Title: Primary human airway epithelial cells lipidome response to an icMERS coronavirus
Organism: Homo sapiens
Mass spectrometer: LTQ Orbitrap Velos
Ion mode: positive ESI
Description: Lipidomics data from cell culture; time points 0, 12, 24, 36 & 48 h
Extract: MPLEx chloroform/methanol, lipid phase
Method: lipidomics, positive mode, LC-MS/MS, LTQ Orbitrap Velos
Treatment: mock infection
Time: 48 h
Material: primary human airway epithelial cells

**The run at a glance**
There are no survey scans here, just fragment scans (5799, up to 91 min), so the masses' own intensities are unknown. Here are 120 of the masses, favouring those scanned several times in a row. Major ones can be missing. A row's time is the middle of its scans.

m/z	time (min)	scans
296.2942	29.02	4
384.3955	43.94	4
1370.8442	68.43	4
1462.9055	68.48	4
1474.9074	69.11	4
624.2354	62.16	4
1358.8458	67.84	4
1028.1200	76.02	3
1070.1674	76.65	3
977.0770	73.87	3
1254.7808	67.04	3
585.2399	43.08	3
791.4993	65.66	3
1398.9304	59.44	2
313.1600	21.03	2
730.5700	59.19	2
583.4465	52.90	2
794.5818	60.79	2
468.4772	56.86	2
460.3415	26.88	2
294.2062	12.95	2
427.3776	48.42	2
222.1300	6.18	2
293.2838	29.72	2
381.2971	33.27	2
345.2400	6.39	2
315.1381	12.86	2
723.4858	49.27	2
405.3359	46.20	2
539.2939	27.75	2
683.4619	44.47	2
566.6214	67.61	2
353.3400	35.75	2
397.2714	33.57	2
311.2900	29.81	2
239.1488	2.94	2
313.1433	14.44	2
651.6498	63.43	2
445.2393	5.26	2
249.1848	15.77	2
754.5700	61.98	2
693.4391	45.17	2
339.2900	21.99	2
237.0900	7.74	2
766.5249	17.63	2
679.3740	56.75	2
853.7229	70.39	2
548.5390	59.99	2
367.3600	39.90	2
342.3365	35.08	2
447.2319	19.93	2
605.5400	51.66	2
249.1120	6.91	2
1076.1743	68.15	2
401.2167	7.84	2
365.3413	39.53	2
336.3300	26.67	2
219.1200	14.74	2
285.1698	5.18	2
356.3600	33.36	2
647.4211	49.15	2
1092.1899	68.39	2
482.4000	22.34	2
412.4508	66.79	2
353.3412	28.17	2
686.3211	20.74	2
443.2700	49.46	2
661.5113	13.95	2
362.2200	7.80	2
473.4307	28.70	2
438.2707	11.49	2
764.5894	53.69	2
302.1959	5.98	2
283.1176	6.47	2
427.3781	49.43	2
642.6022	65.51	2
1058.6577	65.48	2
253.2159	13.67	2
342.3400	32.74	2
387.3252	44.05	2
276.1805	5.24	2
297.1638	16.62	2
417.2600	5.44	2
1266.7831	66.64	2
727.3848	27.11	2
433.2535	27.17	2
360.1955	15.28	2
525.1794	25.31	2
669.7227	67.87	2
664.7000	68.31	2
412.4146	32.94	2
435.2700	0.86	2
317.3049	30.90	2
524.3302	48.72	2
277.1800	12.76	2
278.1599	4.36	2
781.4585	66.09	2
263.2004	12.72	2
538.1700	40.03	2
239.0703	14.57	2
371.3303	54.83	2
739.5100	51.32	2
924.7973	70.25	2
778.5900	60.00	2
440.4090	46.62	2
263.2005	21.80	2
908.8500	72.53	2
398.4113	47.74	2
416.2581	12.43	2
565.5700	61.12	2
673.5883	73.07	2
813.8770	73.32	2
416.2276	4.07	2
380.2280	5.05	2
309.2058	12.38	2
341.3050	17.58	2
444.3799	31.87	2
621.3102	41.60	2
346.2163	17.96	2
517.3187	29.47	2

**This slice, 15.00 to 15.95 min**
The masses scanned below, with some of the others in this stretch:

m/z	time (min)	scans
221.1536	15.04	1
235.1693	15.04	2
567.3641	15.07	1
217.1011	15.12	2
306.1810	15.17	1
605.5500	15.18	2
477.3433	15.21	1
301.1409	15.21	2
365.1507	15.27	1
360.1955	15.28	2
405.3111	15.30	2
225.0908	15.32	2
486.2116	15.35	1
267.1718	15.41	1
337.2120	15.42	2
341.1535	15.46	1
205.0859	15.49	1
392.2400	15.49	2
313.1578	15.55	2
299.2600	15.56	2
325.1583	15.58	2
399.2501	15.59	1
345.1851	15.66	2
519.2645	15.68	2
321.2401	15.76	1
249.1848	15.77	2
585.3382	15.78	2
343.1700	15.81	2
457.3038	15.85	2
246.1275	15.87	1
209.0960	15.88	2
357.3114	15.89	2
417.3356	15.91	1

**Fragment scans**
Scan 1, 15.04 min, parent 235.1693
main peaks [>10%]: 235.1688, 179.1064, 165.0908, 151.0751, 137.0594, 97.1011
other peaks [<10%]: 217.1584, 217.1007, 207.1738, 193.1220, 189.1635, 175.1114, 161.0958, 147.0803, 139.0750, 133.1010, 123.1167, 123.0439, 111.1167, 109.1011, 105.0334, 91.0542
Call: The ion is C15H23O2+. Confidence 1.00.
Peaks:
m/z 91.0542 C7H7+ (loss of C8H16O2)
m/z 97.1011 C7H13+ (loss of C8H10O2)
m/z 105.0334 C7H5O+ (loss of C8H18O)
m/z 109.1011 C8H13+ (loss of C7H10O2)
m/z 111.1167 C8H15+ (loss of C7H8O2)
m/z 123.0439 C7H7O2+ (loss of C8H16)
m/z 123.1167 C9H15+ (loss of C6H8O2)
m/z 133.1010 C10H13+ (loss of C5H10O2)
m/z 137.0594 C8H9O2+ (loss of C7H14)
m/z 139.0750 C8H11O2+ (loss of C7H12)
m/z 147.0803 C10H11O+ (loss of C5H12O)
m/z 151.0751 C9H11O2+ (loss of C6H12)
m/z 161.0958 C11H13O+ (loss of C4H10O)
m/z 165.0908 C10H13O2+ (loss of C5H10)
m/z 175.1114 C12H15O+ (loss of C3H8O)
m/z 179.1064 C11H15O2+ (loss of C4H8)
m/z 189.1635 C14H21+ (loss of CH2O2)
m/z 193.1220 C12H17O2+ (loss of C3H6)
m/z 207.1738 C14H23O+ (loss of CO)
m/z 217.1584 C15H21O+ (loss of H2O)
m/z 235.1688 precursor

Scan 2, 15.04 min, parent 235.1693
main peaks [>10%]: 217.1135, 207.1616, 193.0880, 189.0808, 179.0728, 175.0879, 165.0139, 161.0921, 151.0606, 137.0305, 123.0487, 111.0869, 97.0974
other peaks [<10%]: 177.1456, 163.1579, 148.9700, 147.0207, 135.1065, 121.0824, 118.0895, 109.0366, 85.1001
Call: The ion is C15H23O2+. A better scan would help confirm this. Much of the strong signal is not assigned to this ion.

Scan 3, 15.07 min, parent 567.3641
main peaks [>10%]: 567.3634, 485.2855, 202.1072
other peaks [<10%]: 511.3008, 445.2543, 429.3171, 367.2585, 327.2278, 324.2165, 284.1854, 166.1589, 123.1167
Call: C30H51N2O8+; most likely C30H50N2O8 as [M+H]+. No structure assigned. Confidence 0.74.
Peaks:
m/z 123.1167 C9H15+
m/z 202.1072 C9H16NO4+
m/z 284.1854 C15H26NO4+
m/z 324.2165 C18H30NO4+
m/z 485.2855 C24H41N2O8+ (loss of C6H10)
m/z 511.3008 C26H43N2O8+ (loss of C4H8)
m/z 567.3634 precursor

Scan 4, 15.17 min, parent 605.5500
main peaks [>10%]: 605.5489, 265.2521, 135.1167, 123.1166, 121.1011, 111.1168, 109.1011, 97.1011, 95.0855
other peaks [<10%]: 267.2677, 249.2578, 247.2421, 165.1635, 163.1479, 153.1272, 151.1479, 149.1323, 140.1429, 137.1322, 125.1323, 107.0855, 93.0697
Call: The ion is C39H73O4+. Confidence 1.00. Class: Glycerolipids.
Peaks:
m/z 93.0697 C7H9+
m/z 95.0855 C7H11+
m/z 97.1011 C7H13+
m/z 107.0855 C8H11+
m/z 109.1011 C8H13+
m/z 111.1168 C8H15+
m/z 121.1011 C9H13+
m/z 123.1166 C9H15+
m/z 125.1323 C9H17+
m/z 135.1167 C10H15+
m/z 137.1322 C10H17+
m/z 149.1323 C11H17+
m/z 151.1479 C11H19+
m/z 153.1272 C10H17O+
m/z 163.1479 C12H19+
m/z 165.1635 C12H21+
m/z 247.2421 C18H31+
m/z 249.2578 C18H33+
m/z 265.2521 C18H33O+
m/z 267.2677 C18H35O+
m/z 605.5489 precursor

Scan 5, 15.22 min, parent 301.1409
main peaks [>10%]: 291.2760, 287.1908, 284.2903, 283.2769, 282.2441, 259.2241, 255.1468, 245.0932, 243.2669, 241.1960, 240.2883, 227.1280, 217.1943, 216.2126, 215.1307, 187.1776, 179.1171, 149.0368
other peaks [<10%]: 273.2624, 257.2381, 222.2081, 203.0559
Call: Tentative composition C16H22NaO4+. Much of the strong signal is not assigned to this ion.

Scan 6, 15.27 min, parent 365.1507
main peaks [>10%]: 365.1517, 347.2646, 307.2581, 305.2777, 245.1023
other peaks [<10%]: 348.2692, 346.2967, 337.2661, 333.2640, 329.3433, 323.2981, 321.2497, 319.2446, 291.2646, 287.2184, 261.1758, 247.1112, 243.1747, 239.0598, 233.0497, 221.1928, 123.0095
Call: Tentative composition C24H22NaO2+. Another ion of the same compound would help confirm this. Much of the strong signal is not assigned to this ion.

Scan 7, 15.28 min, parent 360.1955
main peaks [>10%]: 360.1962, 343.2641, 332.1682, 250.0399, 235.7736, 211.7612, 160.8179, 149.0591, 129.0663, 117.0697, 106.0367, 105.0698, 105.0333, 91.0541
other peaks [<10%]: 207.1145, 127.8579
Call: Tentative composition C24H26NO2+. Confidence 0.90.
Peaks:
m/z 91.0541 C7H7+
m/z 105.0333 C7H5O+
m/z 105.0698 C8H9+
m/z 117.0697 C9H9+
m/z 149.0591 C9H9O2+
m/z 360.1962 precursor

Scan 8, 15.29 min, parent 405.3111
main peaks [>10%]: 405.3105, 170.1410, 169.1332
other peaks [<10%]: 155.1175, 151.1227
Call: Ranked ion formulas (unconfirmed): C24H41N2O3+ 0.89. If right, neutral C24H40N2O3, [M+H]+. Under C24H41N2O3+: peaks explained: 169.1332 C9H17N2O+, 155.1175 C8H15N2O+.

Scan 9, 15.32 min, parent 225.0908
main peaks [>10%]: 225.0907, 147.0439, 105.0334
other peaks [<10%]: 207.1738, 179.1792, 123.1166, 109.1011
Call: [M+H]+ of C15H12O2; a weak lead is Dibenzoylmethane, O=C(CC(=O)c1ccccc1)c1ccccc1 or something close to it. Confidence 0.55. Class: Linear 1,3-diarylpropanoids.
Ranked candidates for C15H12O2 [M+H]+:
Dibenzoylmethane, O=C(CC(=O)c1ccccc1)c1ccccc1: 37%
other: 63%
Peaks:
m/z 105.0334 C7H5O+ (loss of C8H8O)
m/z 147.0439 C9H7O2+ (loss of C6H6)
m/z 225.0907 precursor

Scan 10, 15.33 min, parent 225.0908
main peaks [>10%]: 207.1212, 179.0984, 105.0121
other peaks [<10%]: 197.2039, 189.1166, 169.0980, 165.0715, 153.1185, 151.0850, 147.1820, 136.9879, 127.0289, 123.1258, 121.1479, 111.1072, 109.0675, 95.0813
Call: The ion is C15H13O2+. A better scan would help confirm this. Much of the strong signal is not assigned to this ion.

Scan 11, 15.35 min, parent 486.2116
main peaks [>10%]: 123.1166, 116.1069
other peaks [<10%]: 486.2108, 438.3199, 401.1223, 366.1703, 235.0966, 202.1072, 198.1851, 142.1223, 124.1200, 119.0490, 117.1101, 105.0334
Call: Tentative composition C26H32NO8+. Confidence 0.73.
Peaks:
m/z 123.1166 C9H15+
m/z 198.1851 C12H24NO+
m/z 401.1223 C21H21O8+ (loss of C5H11N)
m/z 486.2108 precursor

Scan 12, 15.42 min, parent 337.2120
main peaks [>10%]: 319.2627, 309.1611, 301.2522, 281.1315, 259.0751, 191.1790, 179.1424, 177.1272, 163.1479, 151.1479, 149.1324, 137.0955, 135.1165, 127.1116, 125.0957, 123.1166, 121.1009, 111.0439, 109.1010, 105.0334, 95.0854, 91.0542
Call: Fragments with one fitting formula: 163.1479 C12H19+, 151.1479 C11H19+, 149.1324 C11H17+, 135.1165 C10H15+, 127.1116 C8H15O+, 123.1166 C9H15+, 121.1009 C9H13+, 111.0439 C6H7O2+, 109.1010 C8H13+, 95.0854 C7H11+, 91.0542 C7H7+. Often a marker: 91.0542 (benzyl or tropylium); isomers are possible.

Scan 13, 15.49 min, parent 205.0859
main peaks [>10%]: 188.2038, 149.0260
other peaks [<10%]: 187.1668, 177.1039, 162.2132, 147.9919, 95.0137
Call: Tentative composition C12H13O3+. Much of the strong signal is not assigned to this ion.

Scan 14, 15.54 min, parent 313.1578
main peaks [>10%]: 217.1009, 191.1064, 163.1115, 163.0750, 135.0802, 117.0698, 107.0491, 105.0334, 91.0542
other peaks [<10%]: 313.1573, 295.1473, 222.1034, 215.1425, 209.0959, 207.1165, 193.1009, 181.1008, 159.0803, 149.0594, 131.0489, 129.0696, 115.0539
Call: Tentative composition C23H21O+. Another ion of the same compound would help confirm this. Confidence 0.65.
Peaks:
m/z 91.0542 C7H7+
m/z 105.0334 C7H5O+
m/z 107.0491 C7H7O+
m/z 117.0698 C9H9+ (loss of C14H12O)
m/z 135.0802 C9H11O+ (loss of C14H10)
m/z 163.1115 C11H15O+ (loss of C12H6)
m/z 181.1008 C14H13+ (loss of C9H8O)
m/z 193.1009 C15H13+ (loss of C8H8O)
m/z 207.1165 C16H15+ (loss of C7H6O)
m/z 209.0959 C15H13O+ (loss of C8H8)
m/z 217.1009 C17H13+ (loss of C6H8O)
m/z 295.1473 C23H19+ (loss of H2O)
m/z 313.1573 precursor

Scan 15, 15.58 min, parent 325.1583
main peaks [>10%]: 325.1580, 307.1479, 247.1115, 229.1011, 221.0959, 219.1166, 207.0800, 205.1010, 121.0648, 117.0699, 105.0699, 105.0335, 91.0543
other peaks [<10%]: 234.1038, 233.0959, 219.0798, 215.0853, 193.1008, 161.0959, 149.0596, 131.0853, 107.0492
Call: The ion is C24H21O+. Confidence 0.95.
Peaks:
m/z 91.0543 C7H7+
m/z 105.0335 C7H5O+
m/z 105.0699 C8H9+
m/z 107.0492 C7H7O+
m/z 117.0699 C9H9+
m/z 121.0648 C8H9O+
m/z 131.0853 C10H11+ (loss of C14H10O)
m/z 161.0959 C11H13O+ (loss of C13H8)
m/z 193.1008 C15H13+ (loss of C9H8O)
m/z 205.1010 C16H13+ (loss of C8H8O)
m/z 207.0800 C15H11O+ (loss of C9H10)
m/z 215.0853 C17H11+ (loss of C7H10O)
m/z 219.0798 C16H11O+ (loss of C8H10)
m/z 219.1166 C17H15+ (loss of C7H6O)
m/z 221.0959 C16H13O+ (loss of C8H8)
m/z 229.1011 C18H13+ (loss of C6H8O)
m/z 233.0959 C17H13O+ (loss of C7H8)
m/z 247.1115 C18H15O+ (loss of C6H6)
m/z 307.1479 C24H19+ (loss of H2O)
m/z 325.1580 precursor

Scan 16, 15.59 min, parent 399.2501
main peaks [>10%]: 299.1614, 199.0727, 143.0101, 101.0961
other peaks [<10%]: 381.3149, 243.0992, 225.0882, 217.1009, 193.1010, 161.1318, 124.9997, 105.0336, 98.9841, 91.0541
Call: C18H39O7P, [M+H]+: Tri(butoxyethyl)phosphate or an isomer (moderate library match). CCCCOCCOP(=O)(OCCOCCCC)OCCOCCCC. Belongs to Organic acids and derivatives / Organic phosphoric acids and derivatives.
Peaks:
m/z 98.9841 H4O4P+
m/z 101.0961 C6H13O+
m/z 124.9997 C2H6O4P+
m/z 143.0101 C2H8O5P+
m/z 199.0727 C6H16O5P+
m/z 225.0882 C8H18O5P+ (loss of C10H22O2)
m/z 243.0992 C8H20O6P+ (loss of C10H20O)
m/z 299.1614 C12H28O6P+ (loss of C6H12O)

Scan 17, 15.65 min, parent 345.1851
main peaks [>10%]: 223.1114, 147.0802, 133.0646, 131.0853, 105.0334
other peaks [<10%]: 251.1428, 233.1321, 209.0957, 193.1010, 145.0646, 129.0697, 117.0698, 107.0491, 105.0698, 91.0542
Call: Tentative composition C24H25O2+. Confidence 0.84.
Peaks:
m/z 91.0542 C7H7+
m/z 105.0334 C7H5O+
m/z 105.0698 C8H9+
m/z 107.0491 C7H7O+
m/z 117.0698 C9H9+
m/z 129.0697 C10H9+
m/z 131.0853 C10H11+
m/z 133.0646 C9H9O+
m/z 145.0646 C10H9O+
m/z 147.0802 C10H11O+ (loss of C14H14O)
m/z 209.0957 C15H13O+ (loss of C9H12O)
m/z 223.1114 C16H15O+ (loss of C8H10O)
m/z 233.1321 C18H17+ (loss of C6H8O2)
m/z 251.1428 C18H19O+ (loss of C6H6O)

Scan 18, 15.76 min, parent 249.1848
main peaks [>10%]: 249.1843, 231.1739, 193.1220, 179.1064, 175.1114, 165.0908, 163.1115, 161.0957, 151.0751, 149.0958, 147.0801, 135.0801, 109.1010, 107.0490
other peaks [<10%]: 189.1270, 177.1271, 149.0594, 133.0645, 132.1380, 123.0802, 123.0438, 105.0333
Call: C16H25O2+; most likely C16H24O2 as [M+H]+. No structure assigned. Confidence 0.96.
Peaks:
m/z 105.0333 C7H5O+ (loss of C9H20O)
m/z 107.0490 C7H7O+ (loss of C9H18O)
m/z 109.1010 C8H13+ (loss of C8H12O2)
m/z 123.0438 C7H7O2+ (loss of C9H18)
m/z 123.0802 C8H11O+ (loss of C8H14O)
m/z 133.0645 C9H9O+ (loss of C7H16O)
m/z 135.0801 C9H11O+ (loss of C7H14O)
m/z 147.0801 C10H11O+ (loss of C6H14O)
m/z 149.0594 C9H9O2+ (loss of C7H16)
m/z 149.0958 C10H13O+ (loss of C6H12O)
m/z 151.0751 C9H11O2+ (loss of C7H14)
m/z 161.0957 C11H13O+ (loss of C5H12O)
m/z 163.1115 C11H15O+ (loss of C5H10O)
m/z 165.0908 C10H13O2+ (loss of C6H12)
m/z 175.1114 C12H15O+ (loss of C4H10O)
m/z 177.1271 C12H17O+ (loss of C4H8O)
m/z 179.1064 C11H15O2+ (loss of C5H10)
m/z 189.1270 C13H17O+ (loss of C3H8O)
m/z 193.1220 C12H17O2+ (loss of C4H8)
m/z 231.1739 C16H23O+ (loss of H2O)
m/z 249.1843 precursor

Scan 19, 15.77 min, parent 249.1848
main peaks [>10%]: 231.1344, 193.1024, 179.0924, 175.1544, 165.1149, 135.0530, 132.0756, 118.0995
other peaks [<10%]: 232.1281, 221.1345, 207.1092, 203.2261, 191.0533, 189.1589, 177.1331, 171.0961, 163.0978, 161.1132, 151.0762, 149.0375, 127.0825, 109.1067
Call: The ion is C16H25O2+. A better scan would help confirm this. Much of the strong signal is not assigned to this ion.

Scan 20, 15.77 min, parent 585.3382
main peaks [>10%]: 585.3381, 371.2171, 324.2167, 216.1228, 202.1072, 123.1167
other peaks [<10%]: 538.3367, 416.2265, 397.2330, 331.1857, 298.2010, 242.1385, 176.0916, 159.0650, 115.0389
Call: Ranked ion formulas (unconfirmed): C29H49N2O10+ 0.17. Fragments with one fitting formula: 123.1167 C9H15+.

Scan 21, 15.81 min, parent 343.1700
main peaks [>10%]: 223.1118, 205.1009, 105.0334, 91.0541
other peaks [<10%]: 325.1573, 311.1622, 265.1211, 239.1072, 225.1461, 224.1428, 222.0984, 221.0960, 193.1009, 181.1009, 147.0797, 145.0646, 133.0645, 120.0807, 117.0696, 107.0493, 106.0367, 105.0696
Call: C24H23O2+; most likely C24H22O2 as [M+H]+. No structure assigned. Confidence 0.74.
Ranked candidates for C24H22O2 [M+H]+:
1,3,6-triphenylhexane-1,6-dione, O=C(CCC(CC(=O)c1ccccc1)c1ccccc1)c1ccccc1: 9%
O=C(CC(C(=O)CCc1ccccc1)c1ccccc1)c1ccccc1 (in silico): 5%
other: 86%
Peaks:
m/z 91.0541 C7H7+
m/z 105.0334 C7H5O+
m/z 105.0696 C8H9+
m/z 117.0696 C9H9+
m/z 133.0645 C9H9O+
m/z 145.0646 C10H9O+ (loss of C14H14O)
m/z 181.1009 C14H13+ (loss of C10H10O2)
m/z 205.1009 C16H13+ (loss of C8H10O2)
m/z 221.0960 C16H13O+ (loss of C8H10O)
m/z 223.1118 C16H15O+ (loss of C8H8O)
m/z 325.1573 C24H21O+ (loss of H2O)

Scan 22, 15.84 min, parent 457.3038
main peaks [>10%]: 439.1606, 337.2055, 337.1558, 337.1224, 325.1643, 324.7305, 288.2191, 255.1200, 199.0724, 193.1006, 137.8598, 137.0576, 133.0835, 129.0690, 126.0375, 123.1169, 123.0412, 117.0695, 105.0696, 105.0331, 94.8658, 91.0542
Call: Fragments with one fitting formula: 129.0690 C10H9+, 123.1169 C9H15+, 117.0695 C9H9+, 105.0696 C8H9+, 91.0542 C7H7+. Often a marker: 91.0542 (benzyl or tropylium); isomers are possible.

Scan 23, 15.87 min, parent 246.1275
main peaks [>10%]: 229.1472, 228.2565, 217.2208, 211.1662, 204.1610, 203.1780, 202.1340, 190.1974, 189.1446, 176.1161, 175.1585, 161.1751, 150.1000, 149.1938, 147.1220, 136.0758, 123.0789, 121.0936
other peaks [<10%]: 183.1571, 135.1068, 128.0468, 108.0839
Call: Unknown.

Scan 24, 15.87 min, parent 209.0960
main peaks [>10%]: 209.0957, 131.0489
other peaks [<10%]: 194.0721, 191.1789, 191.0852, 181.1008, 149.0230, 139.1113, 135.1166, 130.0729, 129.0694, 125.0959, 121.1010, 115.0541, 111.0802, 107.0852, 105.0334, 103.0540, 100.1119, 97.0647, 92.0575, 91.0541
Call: The ion is C15H13O+. Confidence 1.00.
Peaks:
m/z 91.0541 C7H7+ (loss of C8H6O)
m/z 103.0540 C8H7+ (loss of C7H6O)
m/z 105.0334 C7H5O+ (loss of C8H8)
m/z 115.0541 C9H7+ (loss of C6H6O)
m/z 129.0694 C10H9+ (loss of C5H4O)
m/z 131.0489 C9H7O+ (loss of C6H6)
m/z 181.1008 C14H13+ (loss of CO)
m/z 191.0852 C15H11+ (loss of H2O)
m/z 209.0957 precursor

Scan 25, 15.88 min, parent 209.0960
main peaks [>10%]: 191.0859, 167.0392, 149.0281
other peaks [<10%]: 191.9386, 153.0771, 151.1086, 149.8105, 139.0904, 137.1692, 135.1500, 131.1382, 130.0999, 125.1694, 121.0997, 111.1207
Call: Tentative composition C15H13O+. Much of the strong signal is not assigned to this ion.

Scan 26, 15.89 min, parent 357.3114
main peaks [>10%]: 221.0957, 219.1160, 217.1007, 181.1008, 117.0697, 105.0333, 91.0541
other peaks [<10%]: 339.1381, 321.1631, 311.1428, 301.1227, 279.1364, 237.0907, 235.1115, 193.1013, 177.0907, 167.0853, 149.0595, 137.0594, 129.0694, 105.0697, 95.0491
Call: Fragments with one fitting formula: 117.0697 C9H9+, 105.0697 C8H9+, 95.0491 C6H7O+, 91.0541 C7H7+. Often a marker: 91.0541 (benzyl or tropylium); isomers are possible.

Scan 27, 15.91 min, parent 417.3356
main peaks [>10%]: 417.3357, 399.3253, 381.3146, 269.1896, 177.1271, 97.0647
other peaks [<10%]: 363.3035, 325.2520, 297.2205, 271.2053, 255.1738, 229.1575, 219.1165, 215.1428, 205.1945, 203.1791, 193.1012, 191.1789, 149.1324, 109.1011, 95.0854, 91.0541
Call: C27H45O3+; most likely C27H44O3 as [M+H]+. No structure assigned. Confidence 0.76. Class: Steroids and steroid derivatives.
Peaks:
m/z 91.0541 C7H7+
m/z 95.0854 C7H11+
m/z 97.0647 C6H9O+
m/z 109.1011 C8H13+
m/z 149.1324 C11H17+
m/z 177.1271 C12H17O+
m/z 191.1789 C14H23+
m/z 193.1012 C15H13+
m/z 203.1791 C15H23+
m/z 205.1945 C15H25+
m/z 215.1428 C15H19O+
m/z 229.1575 C16H21O+ (loss of C11H24O2)
m/z 271.2053 C19H27O+ (loss of C8H18O2)
m/z 363.3035 C27H39+ (loss of 3 H2O)
m/z 381.3146 C27H41O+ (loss of 2 H2O)
m/z 399.3253 C27H43O2+ (loss of H2O)
m/z 417.3357 precursor

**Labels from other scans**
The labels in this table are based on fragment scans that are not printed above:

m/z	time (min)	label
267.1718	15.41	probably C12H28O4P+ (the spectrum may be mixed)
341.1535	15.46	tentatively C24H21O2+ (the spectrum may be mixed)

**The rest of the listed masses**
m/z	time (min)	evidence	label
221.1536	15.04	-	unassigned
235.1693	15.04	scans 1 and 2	C15H23O2+
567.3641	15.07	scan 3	probably C30H50N2O8 [M+H]+
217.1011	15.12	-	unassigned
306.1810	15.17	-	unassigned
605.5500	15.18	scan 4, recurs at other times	C39H73O4+ (perhaps background, or a peak's tail)
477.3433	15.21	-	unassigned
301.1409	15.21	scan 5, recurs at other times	tentatively C16H22NaO4+ (the spectrum may be mixed) (perhaps background, or a peak's tail)
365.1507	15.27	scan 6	tentatively C24H22NaO2+ (the spectrum may be mixed)
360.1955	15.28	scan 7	tentatively C24H26NO2+
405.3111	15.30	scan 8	unassigned
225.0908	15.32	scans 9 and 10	tentatively Dibenzoylmethane or an isomer, C15H12O2 [M+H]+
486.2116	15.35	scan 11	tentatively C26H32NO8+
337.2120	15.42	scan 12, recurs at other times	unassigned (perhaps background, or a peak's tail)
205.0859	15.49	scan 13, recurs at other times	tentatively C12H13O3+ (the spectrum may be mixed) (perhaps background, or a peak's tail)
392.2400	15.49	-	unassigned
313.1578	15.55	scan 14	tentatively C23H21O+
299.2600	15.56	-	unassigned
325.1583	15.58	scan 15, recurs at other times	C24H21O+ (perhaps background, or a peak's tail)
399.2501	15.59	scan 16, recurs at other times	tentatively Tri(butoxyethyl)phosphate or an isomer, C18H39O7P [M+H]+, usually a lab contaminant (perhaps background, or a peak's tail)
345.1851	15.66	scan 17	tentatively C24H25O2+
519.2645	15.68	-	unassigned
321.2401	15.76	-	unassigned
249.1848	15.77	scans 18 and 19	probably C16H24O2 [M+H]+
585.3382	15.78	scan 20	unassigned
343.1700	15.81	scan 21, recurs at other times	probably C24H22O2 [M+H]+ (perhaps background, or a peak's tail)
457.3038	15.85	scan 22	unassigned
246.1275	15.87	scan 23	unassigned
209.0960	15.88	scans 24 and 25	C15H13O+
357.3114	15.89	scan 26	unassigned
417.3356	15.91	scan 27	probably C27H44O3 [M+H]+